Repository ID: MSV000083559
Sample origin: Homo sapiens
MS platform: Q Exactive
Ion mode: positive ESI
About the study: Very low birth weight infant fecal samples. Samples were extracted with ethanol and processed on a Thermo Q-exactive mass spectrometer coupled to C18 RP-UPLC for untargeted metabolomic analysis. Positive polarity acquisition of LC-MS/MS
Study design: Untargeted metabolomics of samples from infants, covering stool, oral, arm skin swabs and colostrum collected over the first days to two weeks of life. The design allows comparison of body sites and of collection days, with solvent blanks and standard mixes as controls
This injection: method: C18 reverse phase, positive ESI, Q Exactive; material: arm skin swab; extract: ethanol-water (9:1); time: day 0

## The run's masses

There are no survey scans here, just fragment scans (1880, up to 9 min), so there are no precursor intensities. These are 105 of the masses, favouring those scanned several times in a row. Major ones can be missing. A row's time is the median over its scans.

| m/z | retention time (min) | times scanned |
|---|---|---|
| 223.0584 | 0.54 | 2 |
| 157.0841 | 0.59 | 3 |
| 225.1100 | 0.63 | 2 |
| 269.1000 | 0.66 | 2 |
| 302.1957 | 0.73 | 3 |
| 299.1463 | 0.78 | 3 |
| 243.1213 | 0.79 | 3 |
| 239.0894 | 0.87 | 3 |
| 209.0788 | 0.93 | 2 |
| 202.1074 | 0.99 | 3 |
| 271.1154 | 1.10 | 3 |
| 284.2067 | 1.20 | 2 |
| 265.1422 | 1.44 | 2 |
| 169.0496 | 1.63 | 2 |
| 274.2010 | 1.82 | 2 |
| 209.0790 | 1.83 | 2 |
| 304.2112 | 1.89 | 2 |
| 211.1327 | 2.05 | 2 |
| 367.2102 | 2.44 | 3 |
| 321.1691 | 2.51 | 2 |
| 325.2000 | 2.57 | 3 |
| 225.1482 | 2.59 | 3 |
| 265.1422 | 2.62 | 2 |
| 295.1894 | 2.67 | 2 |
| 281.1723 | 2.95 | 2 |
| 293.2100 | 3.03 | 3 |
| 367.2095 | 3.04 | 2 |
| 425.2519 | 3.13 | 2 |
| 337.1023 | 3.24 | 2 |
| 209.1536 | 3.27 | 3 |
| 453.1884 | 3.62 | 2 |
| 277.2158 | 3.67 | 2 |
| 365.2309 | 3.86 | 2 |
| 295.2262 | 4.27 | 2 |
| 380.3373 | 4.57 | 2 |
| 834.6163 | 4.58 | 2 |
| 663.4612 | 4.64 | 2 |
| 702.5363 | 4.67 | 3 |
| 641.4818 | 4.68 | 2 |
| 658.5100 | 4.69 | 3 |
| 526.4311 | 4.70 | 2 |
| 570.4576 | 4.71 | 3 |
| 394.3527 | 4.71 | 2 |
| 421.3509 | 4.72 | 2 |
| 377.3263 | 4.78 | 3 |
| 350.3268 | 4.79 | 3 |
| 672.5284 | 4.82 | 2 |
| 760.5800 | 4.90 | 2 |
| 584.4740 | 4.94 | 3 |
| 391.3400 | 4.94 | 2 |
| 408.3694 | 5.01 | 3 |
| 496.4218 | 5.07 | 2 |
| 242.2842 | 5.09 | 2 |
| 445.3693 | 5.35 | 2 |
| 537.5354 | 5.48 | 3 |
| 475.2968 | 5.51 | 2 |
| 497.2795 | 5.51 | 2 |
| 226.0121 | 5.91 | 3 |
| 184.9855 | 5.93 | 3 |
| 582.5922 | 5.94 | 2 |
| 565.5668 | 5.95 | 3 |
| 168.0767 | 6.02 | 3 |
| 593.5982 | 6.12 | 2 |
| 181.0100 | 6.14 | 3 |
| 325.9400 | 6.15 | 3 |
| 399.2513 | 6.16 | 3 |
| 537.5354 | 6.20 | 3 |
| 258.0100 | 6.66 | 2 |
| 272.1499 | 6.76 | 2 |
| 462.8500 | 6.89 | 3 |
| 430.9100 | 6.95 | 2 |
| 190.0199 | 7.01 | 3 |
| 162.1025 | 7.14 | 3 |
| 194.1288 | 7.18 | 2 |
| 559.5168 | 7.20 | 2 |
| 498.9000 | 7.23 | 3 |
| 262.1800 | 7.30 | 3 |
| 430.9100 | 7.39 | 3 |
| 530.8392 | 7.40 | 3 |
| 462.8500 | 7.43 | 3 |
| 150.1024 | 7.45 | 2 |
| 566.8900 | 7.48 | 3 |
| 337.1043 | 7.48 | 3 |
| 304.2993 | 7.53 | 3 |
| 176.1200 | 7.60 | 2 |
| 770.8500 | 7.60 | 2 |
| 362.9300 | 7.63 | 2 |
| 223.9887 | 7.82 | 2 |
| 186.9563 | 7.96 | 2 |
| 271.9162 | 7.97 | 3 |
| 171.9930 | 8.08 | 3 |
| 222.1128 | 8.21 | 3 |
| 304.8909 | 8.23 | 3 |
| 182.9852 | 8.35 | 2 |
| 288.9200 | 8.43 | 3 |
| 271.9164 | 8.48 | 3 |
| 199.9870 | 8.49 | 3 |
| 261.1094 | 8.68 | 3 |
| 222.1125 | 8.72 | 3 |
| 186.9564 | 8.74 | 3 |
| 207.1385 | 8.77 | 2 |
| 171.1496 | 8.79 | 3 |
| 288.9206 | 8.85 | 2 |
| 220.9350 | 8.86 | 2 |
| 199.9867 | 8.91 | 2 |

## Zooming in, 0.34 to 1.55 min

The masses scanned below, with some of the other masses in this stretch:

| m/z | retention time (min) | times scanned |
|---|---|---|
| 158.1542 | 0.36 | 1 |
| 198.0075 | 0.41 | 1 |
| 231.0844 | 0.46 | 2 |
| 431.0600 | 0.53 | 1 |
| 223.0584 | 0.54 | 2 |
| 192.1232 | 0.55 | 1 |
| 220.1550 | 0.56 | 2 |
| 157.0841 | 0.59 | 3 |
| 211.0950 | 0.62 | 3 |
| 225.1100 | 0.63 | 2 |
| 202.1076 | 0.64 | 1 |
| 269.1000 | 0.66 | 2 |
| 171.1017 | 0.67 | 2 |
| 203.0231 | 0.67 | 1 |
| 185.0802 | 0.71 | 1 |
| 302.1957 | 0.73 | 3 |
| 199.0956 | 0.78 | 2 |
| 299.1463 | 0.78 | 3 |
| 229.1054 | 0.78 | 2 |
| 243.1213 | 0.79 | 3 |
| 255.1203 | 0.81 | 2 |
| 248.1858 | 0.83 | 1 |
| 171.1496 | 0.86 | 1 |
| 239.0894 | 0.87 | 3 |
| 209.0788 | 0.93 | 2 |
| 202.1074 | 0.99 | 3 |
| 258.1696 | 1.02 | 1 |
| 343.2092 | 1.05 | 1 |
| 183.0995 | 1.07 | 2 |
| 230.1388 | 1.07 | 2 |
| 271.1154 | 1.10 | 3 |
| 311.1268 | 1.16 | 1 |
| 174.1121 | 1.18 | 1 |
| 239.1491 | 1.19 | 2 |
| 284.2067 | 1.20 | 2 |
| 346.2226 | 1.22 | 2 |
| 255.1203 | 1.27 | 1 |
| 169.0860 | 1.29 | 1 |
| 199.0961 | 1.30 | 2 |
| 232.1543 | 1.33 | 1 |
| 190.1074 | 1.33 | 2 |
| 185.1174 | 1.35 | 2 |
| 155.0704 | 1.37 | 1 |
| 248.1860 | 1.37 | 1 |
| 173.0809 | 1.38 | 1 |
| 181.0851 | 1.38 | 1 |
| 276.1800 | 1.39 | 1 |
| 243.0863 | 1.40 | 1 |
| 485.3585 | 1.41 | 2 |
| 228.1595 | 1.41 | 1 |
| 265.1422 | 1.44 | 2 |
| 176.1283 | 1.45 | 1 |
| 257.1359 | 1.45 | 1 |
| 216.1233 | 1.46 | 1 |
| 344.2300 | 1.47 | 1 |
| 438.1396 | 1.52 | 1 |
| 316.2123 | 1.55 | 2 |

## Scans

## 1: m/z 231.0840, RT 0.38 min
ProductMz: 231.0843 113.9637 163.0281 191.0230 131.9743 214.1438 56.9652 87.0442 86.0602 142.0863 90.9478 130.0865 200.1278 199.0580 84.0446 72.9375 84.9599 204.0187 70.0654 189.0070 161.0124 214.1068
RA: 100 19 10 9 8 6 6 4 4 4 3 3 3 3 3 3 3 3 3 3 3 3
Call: Precursor loses CH4O to 199.0580. Fragments with one fitting formula: 87.0442 C4H7O2+, 86.0602 C4H8NO+, 84.0446 C4H6NO+, 70.0654 C4H8N+. Commonly read as 84.0446 (glutamate or glutamine fragment), 70.0654 (proline immonium), though other structures fit.

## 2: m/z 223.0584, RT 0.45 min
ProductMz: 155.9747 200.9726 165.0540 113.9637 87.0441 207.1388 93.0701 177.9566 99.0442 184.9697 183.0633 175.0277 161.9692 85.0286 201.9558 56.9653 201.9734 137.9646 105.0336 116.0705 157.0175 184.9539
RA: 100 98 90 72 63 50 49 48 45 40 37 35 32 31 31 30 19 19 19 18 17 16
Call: Ion formula probably C9H12NaO5+. Another ion of the same compound would help confirm this. Some main peaks are unassigned, so the spectrum may be mixed.

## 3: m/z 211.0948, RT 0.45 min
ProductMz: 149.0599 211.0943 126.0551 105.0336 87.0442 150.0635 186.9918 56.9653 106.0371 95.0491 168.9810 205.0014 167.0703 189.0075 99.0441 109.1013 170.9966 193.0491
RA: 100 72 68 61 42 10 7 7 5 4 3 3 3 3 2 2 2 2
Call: Composition C9H16NaO4+; not identified further. Another ion of the same compound would help confirm this.

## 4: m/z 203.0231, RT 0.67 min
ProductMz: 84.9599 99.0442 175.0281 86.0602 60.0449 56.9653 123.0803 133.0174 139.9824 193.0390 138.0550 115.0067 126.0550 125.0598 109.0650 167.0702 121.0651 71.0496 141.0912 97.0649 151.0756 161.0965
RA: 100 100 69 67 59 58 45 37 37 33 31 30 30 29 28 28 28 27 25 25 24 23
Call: Precursor loses CO to 175.0281, C6H10O4 to 56.9653. Fragments with one fitting formula: 86.0602 C4H8NO+, 71.0496 C4H7O+, 60.0449 C2H6NO+.

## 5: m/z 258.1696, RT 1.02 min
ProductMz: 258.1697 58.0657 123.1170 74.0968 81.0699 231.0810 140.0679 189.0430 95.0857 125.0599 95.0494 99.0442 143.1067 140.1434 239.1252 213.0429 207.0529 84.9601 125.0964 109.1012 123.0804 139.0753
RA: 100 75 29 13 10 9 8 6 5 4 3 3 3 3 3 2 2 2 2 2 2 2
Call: Composition C13H24NO4+; not identified further. Confidence 0.99.
Annotated peaks:
- 58.0657 C3H8N+
- 74.0968 C4H12N+ (loss of C9H12O4)
- 81.0699 C6H9+ (loss of C7H15NO4)
- 95.0494 C6H7O+ (loss of C7H17NO3)
- 95.0857 C7H11+ (loss of C6H13NO4)
- 123.1170 C9H15+ (loss of C4H9NO4)
- 125.0599 C7H9O2+ (loss of C6H15NO2)
- 258.1697 C13H24NO4+ (precursor)

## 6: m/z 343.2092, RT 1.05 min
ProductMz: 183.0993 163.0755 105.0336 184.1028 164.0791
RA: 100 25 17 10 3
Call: Composition C16H32NaO6+; not identified further. Confidence 0.97.
Annotated peaks:
- 105.0336 C7H5O+
- 163.0755 C10H11O2+
- 183.0993 C8H16NaO3+ (loss of C8H16O3)

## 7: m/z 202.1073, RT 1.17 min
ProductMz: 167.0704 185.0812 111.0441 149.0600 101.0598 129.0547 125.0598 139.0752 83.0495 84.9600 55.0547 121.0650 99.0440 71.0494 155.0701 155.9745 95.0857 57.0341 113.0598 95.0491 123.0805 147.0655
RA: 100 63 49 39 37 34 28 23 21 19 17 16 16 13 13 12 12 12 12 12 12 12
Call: Composition C9H16NO4+; not identified further. Confidence 0.99.
Annotated peaks:
- 55.0547 C4H7+ (loss of C5H9NO4)
- 57.0341 C3H5O+ (loss of C6H11NO3)
- 71.0494 C4H7O+ (loss of C5H9NO3)
- 83.0495 C5H7O+ (loss of C4H9NO3)
- 95.0491 C6H7O+ (loss of C3H9NO3)
- 95.0857 C7H11+ (loss of C2H5NO4)
- 99.0440 C5H7O2+ (loss of C4H9NO2)
- 101.0598 C5H9O2+ (loss of C4H7NO2)
- 111.0441 C6H7O2+ (loss of C3H9NO2)
- 113.0598 C6H9O2+ (loss of C3H7NO2)
- 121.0650 C8H9O+
- 123.0805 C8H11O+ (loss of CH5NO3)
- 125.0598 C7H9O2+ (loss of C2H7NO2)
- 129.0547 C6H9O3+ (loss of C3H7NO)
- 139.0752 C8H11O2+ (loss of CH5NO2)
- 147.0655 C6H11O4+ (loss of C3H5N)
- 149.0600 C9H9O2+ (loss of 2 H2O + NH3)
- 155.0701 C8H11O3+ (loss of CH5NO)
- 167.0704 C9H11O3+ (loss of H2O + NH3)
- 185.0812 C9H13O4+ (loss of NH3)

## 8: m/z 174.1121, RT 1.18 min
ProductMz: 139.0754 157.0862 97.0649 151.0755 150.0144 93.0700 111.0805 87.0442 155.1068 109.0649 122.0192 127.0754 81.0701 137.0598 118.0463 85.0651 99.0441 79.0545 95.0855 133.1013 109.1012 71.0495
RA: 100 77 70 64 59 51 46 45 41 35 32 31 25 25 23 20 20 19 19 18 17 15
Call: Likely formula C8H12O3 ([M+NH4]+, ion C8H16NO3+). Confidence 0.96.
Annotated peaks:
- 71.0495 C4H7O+ (loss of C4H9NO2)
- 79.0545 C6H7+
- 81.0701 C6H9+ (loss of C2H7NO3)
- 85.0651 C5H9O+ (loss of C3H7NO2)
- 87.0442 C4H7O2+ (loss of C4H9NO)
- 93.0700 C7H9+
- 95.0855 C7H11+ (loss of CH5NO3)
- 97.0649 C6H9O+ (loss of C2H7NO2)
- 99.0441 C5H7O2+ (loss of C3H9NO)
- 109.0649 C7H9O+
- 111.0805 C7H11O+ (loss of CH5NO2)
- 127.0754 C7H11O2+ (loss of CH5NO)
- 139.0754 C8H11O2+ (loss of H2O + NH3)
- 157.0862 C8H13O3+ (loss of NH3)

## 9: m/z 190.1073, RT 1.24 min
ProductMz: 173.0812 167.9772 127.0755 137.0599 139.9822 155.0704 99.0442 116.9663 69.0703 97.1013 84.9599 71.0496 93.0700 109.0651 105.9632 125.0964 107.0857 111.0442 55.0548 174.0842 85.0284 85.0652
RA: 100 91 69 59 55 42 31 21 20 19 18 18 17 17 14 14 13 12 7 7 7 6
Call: Likely formula C8H12O4 ([M+NH4]+, ion C8H16NO4+). Confidence 0.97.
Annotated peaks:
- 55.0548 C4H7+ (loss of C4H9NO4)
- 69.0703 C5H9+ (loss of C3H7NO4)
- 71.0496 C4H7O+ (loss of C4H9NO3)
- 85.0284 C4H5O2+ (loss of C4H11NO2)
- 85.0652 C5H9O+ (loss of C3H7NO3)
- 93.0700 C7H9+
- 97.1013 C7H13+ (loss of CH3NO4)
- 99.0442 C5H7O2+ (loss of C3H9NO2)
- 109.0651 C7H9O+
- 111.0442 C6H7O2+
- 127.0755 C7H11O2+ (loss of CH5NO2)
- 137.0599 C8H9O2+ (loss of 2 H2O + NH3)
- 155.0704 C8H11O3+ (loss of H2O + NH3)
- 173.0812 C8H13O4+ (loss of NH3)

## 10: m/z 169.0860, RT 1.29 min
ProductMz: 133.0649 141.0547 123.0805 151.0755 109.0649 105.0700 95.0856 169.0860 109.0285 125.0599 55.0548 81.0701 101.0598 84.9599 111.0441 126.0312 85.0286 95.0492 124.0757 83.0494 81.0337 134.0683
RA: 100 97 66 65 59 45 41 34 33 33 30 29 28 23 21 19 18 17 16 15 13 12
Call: Composition C9H13O3+; not identified further. Confidence 1.00.
Annotated peaks:
- 55.0548 C4H7+ (loss of C5H6O3)
- 81.0337 C5H5O+ (loss of C4H8O2)
- 81.0701 C6H9+ (loss of C3H4O3)
- 83.0494 C5H7O+ (loss of C4H6O2)
- 85.0286 C4H5O2+ (loss of C5H8O)
- 95.0492 C6H7O+ (loss of C3H6O2)
- 95.0856 C7H11+ (loss of C2H2O3)
- 101.0598 C5H9O2+ (loss of C4H4O)
- 105.0700 C8H9+ (loss of CH2O2 + H2O)
- 109.0285 C6H5O2+ (loss of C3H8O)
- 109.0649 C7H9O+ (loss of C2H4O2)
- 111.0441 C6H7O2+ (loss of C3H6O)
- 123.0805 C8H11O+ (loss of CH2O2)
- 125.0599 C7H9O2+ (loss of C2H4O)
- 126.0312 C6H6O3+•
- 133.0649 C9H9O+ (loss of 2 H2O)
- 141.0547 C7H9O3+ (loss of C2H4)
- 151.0755 C9H11O2+ (loss of H2O)
- 169.0860 C9H13O3+ (precursor)

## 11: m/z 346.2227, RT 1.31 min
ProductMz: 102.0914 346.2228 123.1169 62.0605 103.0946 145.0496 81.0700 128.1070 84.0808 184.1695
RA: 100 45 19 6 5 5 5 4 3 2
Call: Likely formula C17H31NO6 ([M+H]+, ion C17H32NO6+). Confidence 0.99.
Structure candidates for C17H31NO6 [M+H]+, most likely first:
- 0.16 CC1(C)CC(OC(=O)CCC(=O)OCCO)CC(C)(C)N1CCO (in silico)
- 0.05 CC1(C)CC(OCCOC(=O)CCC(=O)O)CC(C)(C)N1CCO (in silico)
- 0.79 not listed
Annotated peaks:
- 62.0605 C2H8NO+
- 81.0700 C6H9+
- 102.0914 C5H12NO+
- 123.1169 C9H15+
- 145.0496 C6H9O4+
- 346.2228 C17H32NO6+ (precursor)

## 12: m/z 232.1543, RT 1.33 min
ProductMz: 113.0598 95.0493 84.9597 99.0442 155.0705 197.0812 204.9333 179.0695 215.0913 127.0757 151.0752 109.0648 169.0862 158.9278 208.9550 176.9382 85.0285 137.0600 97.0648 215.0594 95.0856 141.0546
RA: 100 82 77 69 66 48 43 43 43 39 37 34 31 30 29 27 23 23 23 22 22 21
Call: Likely formula C11H18O4 ([M+NH4]+, ion C11H22NO4+). Confidence 0.93.
Annotated peaks:
- 85.0285 C4H5O2+ (loss of C7H17NO2)
- 95.0493 C6H7O+
- 95.0856 C7H11+ (loss of C4H11NO4)
- 97.0648 C6H9O+ (loss of C5H13NO3)
- 99.0442 C5H7O2+ (loss of C6H15NO2)
- 109.0648 C7H9O+
- 113.0598 C6H9O2+ (loss of C5H13NO2)
- 127.0757 C7H11O2+ (loss of C4H11NO2)
- 137.0600 C8H9O2+
- 151.0752 C9H11O2+
- 155.0705 C8H11O3+
- 169.0862 C9H13O3+

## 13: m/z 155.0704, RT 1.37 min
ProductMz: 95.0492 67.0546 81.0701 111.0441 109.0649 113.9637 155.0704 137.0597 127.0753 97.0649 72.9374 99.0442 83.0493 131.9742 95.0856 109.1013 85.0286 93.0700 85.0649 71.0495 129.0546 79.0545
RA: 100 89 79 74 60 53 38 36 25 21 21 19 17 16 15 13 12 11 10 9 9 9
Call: Elutes with scan 9, and the two masses fit one molecule, C8H12O4, as [M+NH4]+ there and [M+H-H2O]+ here. That would make the ion C8H11O3+.
Annotated peaks:
- 67.0546 C5H7+ (loss of C3H4O3)
- 71.0495 C4H7O+ (loss of C4H4O2)
- 79.0545 C6H7+ (loss of C2H4O3)
- 81.0701 C6H9+ (loss of C2H2O3)
- 83.0493 C5H7O+ (loss of C3H4O2)
- 85.0286 C4H5O2+ (loss of C4H6O)
- 85.0649 C5H9O+ (loss of C3H2O2)
- 93.0700 C7H9+ (loss of CH2O3)
- 95.0492 C6H7O+ (loss of C2H4O2)
- 97.0649 C6H9O+ (loss of C2H2O2)
- 99.0442 C5H7O2+ (loss of C3H4O)
- 109.0649 C7H9O+ (loss of CH2O2)
- 111.0441 C6H7O2+ (loss of C2H4O)
- 127.0753 C7H11O2+ (loss of CO)
- 129.0546 C6H9O3+ (loss of C2H2)
- 137.0597 C8H9O2+ (loss of H2O)
- 155.0704 C8H11O3+ (precursor)

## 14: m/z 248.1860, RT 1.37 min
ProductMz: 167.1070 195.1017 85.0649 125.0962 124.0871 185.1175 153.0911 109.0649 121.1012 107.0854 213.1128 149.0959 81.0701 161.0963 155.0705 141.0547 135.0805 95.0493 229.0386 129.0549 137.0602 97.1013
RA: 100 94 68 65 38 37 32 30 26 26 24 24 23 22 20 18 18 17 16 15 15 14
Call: Likely formula C12H22O4 ([M+NH4]+, ion C12H26NO4+). Confidence 0.92.
Annotated peaks:
- 81.0701 C6H9+
- 85.0649 C5H9O+ (loss of C7H17NO3)
- 95.0493 C6H7O+
- 97.1013 C7H13+ (loss of C5H13NO4)
- 107.0854 C8H11+
- 109.0649 C7H9O+
- 121.1012 C9H13+
- 125.0962 C8H13O+
- 129.0549 C6H9O3+
- 135.0805 C9H11O+
- 149.0959 C10H13O+
- 153.0911 C9H13O2+
- 167.1070 C10H15O2+
- 185.1175 C10H17O3+

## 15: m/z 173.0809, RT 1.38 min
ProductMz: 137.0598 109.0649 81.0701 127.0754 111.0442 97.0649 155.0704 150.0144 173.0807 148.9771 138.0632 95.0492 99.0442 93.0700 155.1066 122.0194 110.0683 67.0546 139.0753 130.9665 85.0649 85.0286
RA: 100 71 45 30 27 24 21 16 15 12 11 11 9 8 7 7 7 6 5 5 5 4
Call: Comes out with scan 9, and the two masses fit one molecule, C8H12O4, as [M+NH4]+ there and [M+H]+ here. The ion is then C8H13O4+.
Annotated peaks:
- 67.0546 C5H7+ (loss of C3H6O4)
- 81.0701 C6H9+ (loss of C2H4O4)
- 85.0286 C4H5O2+ (loss of C4H8O2)
- 85.0649 C5H9O+ (loss of C3H4O3)
- 93.0700 C7H9+ (loss of CH4O4)
- 95.0492 C6H7O+ (loss of C2H6O3)
- 97.0649 C6H9O+ (loss of C2H4O3)
- 99.0442 C5H7O2+ (loss of C3H6O2)
- 109.0649 C7H9O+ (loss of CH2O2 + H2O)
- 111.0442 C6H7O2+ (loss of C2H6O2)
- 127.0754 C7H11O2+ (loss of CH2O2)
- 137.0598 C8H9O2+ (loss of 2 H2O)
- 155.0704 C8H11O3+ (loss of H2O)
- 173.0807 C8H13O4+ (precursor)

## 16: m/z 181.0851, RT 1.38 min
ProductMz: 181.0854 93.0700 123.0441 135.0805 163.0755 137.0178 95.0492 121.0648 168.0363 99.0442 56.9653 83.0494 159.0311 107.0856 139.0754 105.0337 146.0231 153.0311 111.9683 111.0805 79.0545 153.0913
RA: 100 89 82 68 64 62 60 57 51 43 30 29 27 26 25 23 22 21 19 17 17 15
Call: Composition C10H13O3+; not identified further. Confidence 1.00.
Annotated peaks:
- 79.0545 C6H7+ (loss of C4H6O3)
- 83.0494 C5H7O+ (loss of C5H6O2)
- 93.0700 C7H9+ (loss of C3H4O3)
- 95.0492 C6H7O+ (loss of C4H6O2)
- 99.0442 C5H7O2+ (loss of C5H6O)
- 105.0337 C7H5O+ (loss of C3H8O2)
- 107.0856 C8H11+ (loss of C2H2O3)
- 111.0805 C7H11O+ (loss of C3H2O2)
- 121.0648 C8H9O+ (loss of C2H4O2)
- 123.0441 C7H7O2+ (loss of C3H6O)
- 135.0805 C9H11O+ (loss of CH2O2)
- 139.0754 C8H11O2+ (loss of C2H2O)
- 153.0913 C9H13O2+ (loss of CO)
- 163.0755 C10H11O2+ (loss of H2O)
- 181.0854 C10H13O3+ (precursor)

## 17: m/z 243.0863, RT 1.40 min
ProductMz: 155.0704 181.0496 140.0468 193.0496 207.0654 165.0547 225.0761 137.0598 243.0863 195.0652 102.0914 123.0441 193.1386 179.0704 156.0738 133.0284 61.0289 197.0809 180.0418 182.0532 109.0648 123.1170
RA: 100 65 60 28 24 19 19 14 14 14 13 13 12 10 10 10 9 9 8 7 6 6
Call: Likely formula C11H14O6 ([M+H]+, ion C11H15O6+). Confidence 0.98.
Structure candidates for C11H14O6 [M+H]+, most likely first:
- 0.48 2,3-dihydroxy-1-(4-hydroxy-3,5-dimethoxyphenyl)propan-1-one, COc1cc(C(=O)C(O)CO)cc(OC)c1O
- 0.04 methyl 2-hydroxy-2-(4-hydroxy-3,5-dimethoxyphenyl)acetate, COC(=O)C(O)c1cc(OC)c(O)c(OC)c1
- 0.48 not listed
Annotated peaks:
- 61.0289 C2H5O2+ (loss of C9H10O4)
- 109.0648 C7H9O+ (loss of C4H6O5)
- 123.0441 C7H7O2+ (loss of C4H8O4)
- 133.0284 C8H5O2+
- 137.0598 C8H9O2+ (loss of C3H6O4)
- 140.0468 C7H8O3+•
- 155.0704 C8H11O3+ (loss of C3H4O3)
- 165.0547 C9H9O3+ (loss of C2H6O3)
- 179.0704 C10H11O3+ (loss of CH2O2 + H2O)
- 181.0496 C9H9O4+ (loss of C2H6O2)
- 193.0496 C10H9O4+
- 195.0652 C10H11O4+ (loss of CH4O2)
- 197.0809 C10H13O4+ (loss of CH2O2)
- 207.0654 C11H11O4+ (loss of 2 H2O)
- 225.0761 C11H13O5+ (loss of H2O)
- 243.0863 C11H15O6+ (precursor)

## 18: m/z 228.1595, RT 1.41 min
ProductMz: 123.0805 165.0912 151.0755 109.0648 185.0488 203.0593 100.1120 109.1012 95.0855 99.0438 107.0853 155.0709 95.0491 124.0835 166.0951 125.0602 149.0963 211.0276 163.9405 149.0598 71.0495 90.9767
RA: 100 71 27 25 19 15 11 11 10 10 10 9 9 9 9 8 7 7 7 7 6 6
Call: Likely formula C12H18O3 ([M+NH4]+, ion C12H22NO3+). Confidence 0.93.
Annotated peaks:
- 71.0495 C4H7O+ (loss of C8H15NO2)
- 95.0491 C6H7O+ (loss of C6H15NO2)
- 95.0855 C7H11+ (loss of C5H11NO3)
- 99.0438 C5H7O2+ (loss of C7H15NO)
- 107.0853 C8H11+ (loss of C4H11NO3)
- 109.0648 C7H9O+ (loss of C5H13NO2)
- 109.1012 C8H13+ (loss of C4H9NO3)
- 123.0805 C8H11O+ (loss of C4H11NO2)
- 125.0602 C7H9O2+ (loss of C5H13NO)
- 149.0963 C10H13O+
- 151.0755 C9H11O2+
- 155.0709 C8H11O3+ (loss of C4H11N)
- 165.0912 C10H13O2+

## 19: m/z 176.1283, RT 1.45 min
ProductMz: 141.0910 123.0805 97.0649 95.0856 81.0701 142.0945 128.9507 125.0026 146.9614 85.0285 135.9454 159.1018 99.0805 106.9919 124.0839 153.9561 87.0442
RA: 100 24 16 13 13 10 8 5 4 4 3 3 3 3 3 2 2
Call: Likely formula C8H14O3 ([M+NH4]+, ion C8H18NO3+). Confidence 0.95.
Structure candidates for C8H14O3 [M+NH4]+, most likely first:
- 0.05 5-ethyl-5-[(1R)-1-hydroxyethyl]oxolan-2-one, CCC1(C(C)O)CCC(=O)O1
- 0.05 4-ethyl-5-oxohexanoic acid, CCC(CCC(=O)O)C(C)=O
- 0.04 6-(1-hydroxyethyl)-5-methyloxan-2-one, CC(O)C1OC(=O)CCC1C
- 0.86 not listed
Annotated peaks:
- 81.0701 C6H9+
- 85.0285 C4H5O2+
- 95.0856 C7H11+
- 97.0649 C6H9O+
- 123.0805 C8H11O+ (loss of 2 H2O + NH3)
- 141.0910 C8H13O2+ (loss of H2O + NH3)

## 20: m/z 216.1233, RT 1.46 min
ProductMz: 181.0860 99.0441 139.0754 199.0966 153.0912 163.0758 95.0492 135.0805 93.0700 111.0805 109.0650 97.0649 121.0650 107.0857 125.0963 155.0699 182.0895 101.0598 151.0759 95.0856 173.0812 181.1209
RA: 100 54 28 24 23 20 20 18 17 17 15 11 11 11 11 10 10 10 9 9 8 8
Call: Composition C10H18NO4+; not identified further. Confidence 1.00.
Annotated peaks:
- 93.0700 C7H9+ (loss of C3H9NO4)
- 95.0492 C6H7O+ (loss of C4H11NO3)
- 95.0856 C7H11+ (loss of C3H7NO4)
- 97.0649 C6H9O+ (loss of C4H9NO3)
- 99.0441 C5H7O2+ (loss of C5H11NO2)
- 101.0598 C5H9O2+ (loss of C5H9NO2)
- 107.0857 C8H11+ (loss of C2H7NO4)
- 109.0650 C7H9O+ (loss of C3H9NO3)
- 111.0805 C7H11O+ (loss of C3H7NO3)
- 121.0650 C8H9O+
- 125.0963 C8H13O+ (loss of C2H5NO3)
- 135.0805 C9H11O+
- 139.0754 C8H11O2+ (loss of C2H7NO2)
- 151.0759 C9H11O2+
- 153.0912 C9H13O2+ (loss of CH5NO2)
- 155.0699 C8H11O3+ (loss of C2H7NO)
- 163.0758 C10H11O2+ (loss of 2 H2O + NH3)
- 173.0812 C8H13O4+ (loss of C2H5N)
- 181.0860 C10H13O3+ (loss of H2O + NH3)
- 199.0966 C10H15O4+ (loss of NH3)

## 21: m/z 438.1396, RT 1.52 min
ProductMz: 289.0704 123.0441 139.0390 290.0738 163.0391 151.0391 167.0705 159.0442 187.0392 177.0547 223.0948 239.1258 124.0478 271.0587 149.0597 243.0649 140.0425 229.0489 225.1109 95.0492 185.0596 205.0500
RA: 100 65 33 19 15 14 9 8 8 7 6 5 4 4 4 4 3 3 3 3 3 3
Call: Likely formula C20H20O10 ([M+NH4]+, ion C20H24NO10+). Confidence 0.99. Likely class: Flavonoids.
Annotated peaks:
- 123.0441 C7H7O2+
- 139.0390 C7H7O3+
- 151.0391 C8H7O3+
- 159.0442 C10H7O2+
- 163.0391 C9H7O3+
- 167.0705 C9H11O3+
- 177.0547 C10H9O3+
- 187.0392 C11H7O3+
- 289.0704 C15H13O6+ (loss of C5H11NO4)

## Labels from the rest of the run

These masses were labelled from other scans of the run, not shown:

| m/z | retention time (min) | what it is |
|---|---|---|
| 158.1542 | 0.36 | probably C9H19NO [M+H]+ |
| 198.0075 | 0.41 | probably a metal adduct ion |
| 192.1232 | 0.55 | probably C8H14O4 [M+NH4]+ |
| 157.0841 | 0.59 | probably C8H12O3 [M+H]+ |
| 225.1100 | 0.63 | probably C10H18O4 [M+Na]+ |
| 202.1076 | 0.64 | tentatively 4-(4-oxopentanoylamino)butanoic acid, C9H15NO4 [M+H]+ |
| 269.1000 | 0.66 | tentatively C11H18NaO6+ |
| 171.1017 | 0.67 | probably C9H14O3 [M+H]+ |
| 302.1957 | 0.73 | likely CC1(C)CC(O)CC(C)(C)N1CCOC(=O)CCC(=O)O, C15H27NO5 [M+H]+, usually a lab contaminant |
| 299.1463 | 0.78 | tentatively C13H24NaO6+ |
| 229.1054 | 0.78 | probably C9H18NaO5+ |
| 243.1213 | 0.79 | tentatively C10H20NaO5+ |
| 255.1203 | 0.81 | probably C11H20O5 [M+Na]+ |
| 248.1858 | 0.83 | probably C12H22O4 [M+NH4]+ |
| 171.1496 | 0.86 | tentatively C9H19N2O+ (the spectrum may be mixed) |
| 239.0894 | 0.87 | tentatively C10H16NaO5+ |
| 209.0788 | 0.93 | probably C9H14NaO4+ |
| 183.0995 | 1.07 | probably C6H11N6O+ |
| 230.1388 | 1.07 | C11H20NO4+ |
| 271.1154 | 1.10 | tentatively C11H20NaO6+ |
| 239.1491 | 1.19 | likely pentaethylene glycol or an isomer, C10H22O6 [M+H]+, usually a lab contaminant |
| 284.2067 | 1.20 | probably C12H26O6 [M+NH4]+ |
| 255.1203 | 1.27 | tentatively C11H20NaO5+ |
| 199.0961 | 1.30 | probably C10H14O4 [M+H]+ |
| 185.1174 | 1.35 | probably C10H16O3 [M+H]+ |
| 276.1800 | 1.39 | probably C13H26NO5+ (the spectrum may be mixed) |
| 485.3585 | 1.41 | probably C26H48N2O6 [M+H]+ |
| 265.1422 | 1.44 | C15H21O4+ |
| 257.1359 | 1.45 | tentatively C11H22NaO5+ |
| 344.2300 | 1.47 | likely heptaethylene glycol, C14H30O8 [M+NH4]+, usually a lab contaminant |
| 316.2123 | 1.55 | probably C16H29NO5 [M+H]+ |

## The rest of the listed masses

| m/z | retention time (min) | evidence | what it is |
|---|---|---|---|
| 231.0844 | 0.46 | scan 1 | unknown |
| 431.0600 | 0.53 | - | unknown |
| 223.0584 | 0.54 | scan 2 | tentatively C9H12NaO5+ (the spectrum may be mixed) |
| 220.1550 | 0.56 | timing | probably [M+NH4]+ of the molecule that gives 225.1100 (C10H18O4) |
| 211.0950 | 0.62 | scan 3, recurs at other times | probably C9H16NaO4+ (perhaps background, or a peak's tail) |
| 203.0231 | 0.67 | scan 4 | unknown |
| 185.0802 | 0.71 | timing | probably [M+H-NH3]+ of the molecule that gives 202.1076 (tentatively 4-(4-oxopentanoylamino)butanoic acid) |
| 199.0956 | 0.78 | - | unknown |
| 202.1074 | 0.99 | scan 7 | C9H16NO4+ |
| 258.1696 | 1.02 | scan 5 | C13H24NO4+ |
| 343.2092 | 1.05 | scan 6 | C16H32NaO6+ |
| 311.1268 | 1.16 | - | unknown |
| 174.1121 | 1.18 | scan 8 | probably C8H12O3 [M+NH4]+ |
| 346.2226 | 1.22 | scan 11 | probably C17H31NO6 [M+H]+ |
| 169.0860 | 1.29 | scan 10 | C9H13O3+ |
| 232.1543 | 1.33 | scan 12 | probably C11H18O4 [M+NH4]+ |
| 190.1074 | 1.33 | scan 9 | probably C8H12O4 [M+NH4]+ |
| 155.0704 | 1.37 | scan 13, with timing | probably [M+H-H2O]+ of the molecule that gives 190.1074 (C8H12O4) |
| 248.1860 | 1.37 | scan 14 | probably C12H22O4 [M+NH4]+ |
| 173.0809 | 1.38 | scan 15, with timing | probably [M+H]+ of the molecule that gives 190.1074 (C8H12O4) |
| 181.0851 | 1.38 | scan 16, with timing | C10H13O3+, though it may just be [M+Na]+ of the molecule that gives 176.1283 (C8H14O3) |
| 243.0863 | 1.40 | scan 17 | probably C11H14O6 [M+H]+ |
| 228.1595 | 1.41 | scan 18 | probably C12H18O3 [M+NH4]+ |
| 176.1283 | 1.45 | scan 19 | probably C8H14O3 [M+NH4]+ |
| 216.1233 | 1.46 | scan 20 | C10H18NO4+ |
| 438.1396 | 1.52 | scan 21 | probably C20H20O10 [M+NH4]+ |

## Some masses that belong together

- At 0.63 min, 2 masses probably come from one molecule, C10H18O4: 225.1100 [M+Na]+ and 220.1550 [M+NH4]+.
- At 0.64 min, 2 masses probably come from one molecule, tentatively 4-(4-oxopentanoylamino)butanoic acid (C9H15NO4): 202.1076 [M+H]+ and 185.0802 [M+H-NH3]+.
- At 1.33 min, 3 masses probably come from one molecule, C8H12O4: 190.1074 [M+NH4]+, 173.0809 [M+H]+ and 155.0704 [M+H-H2O]+.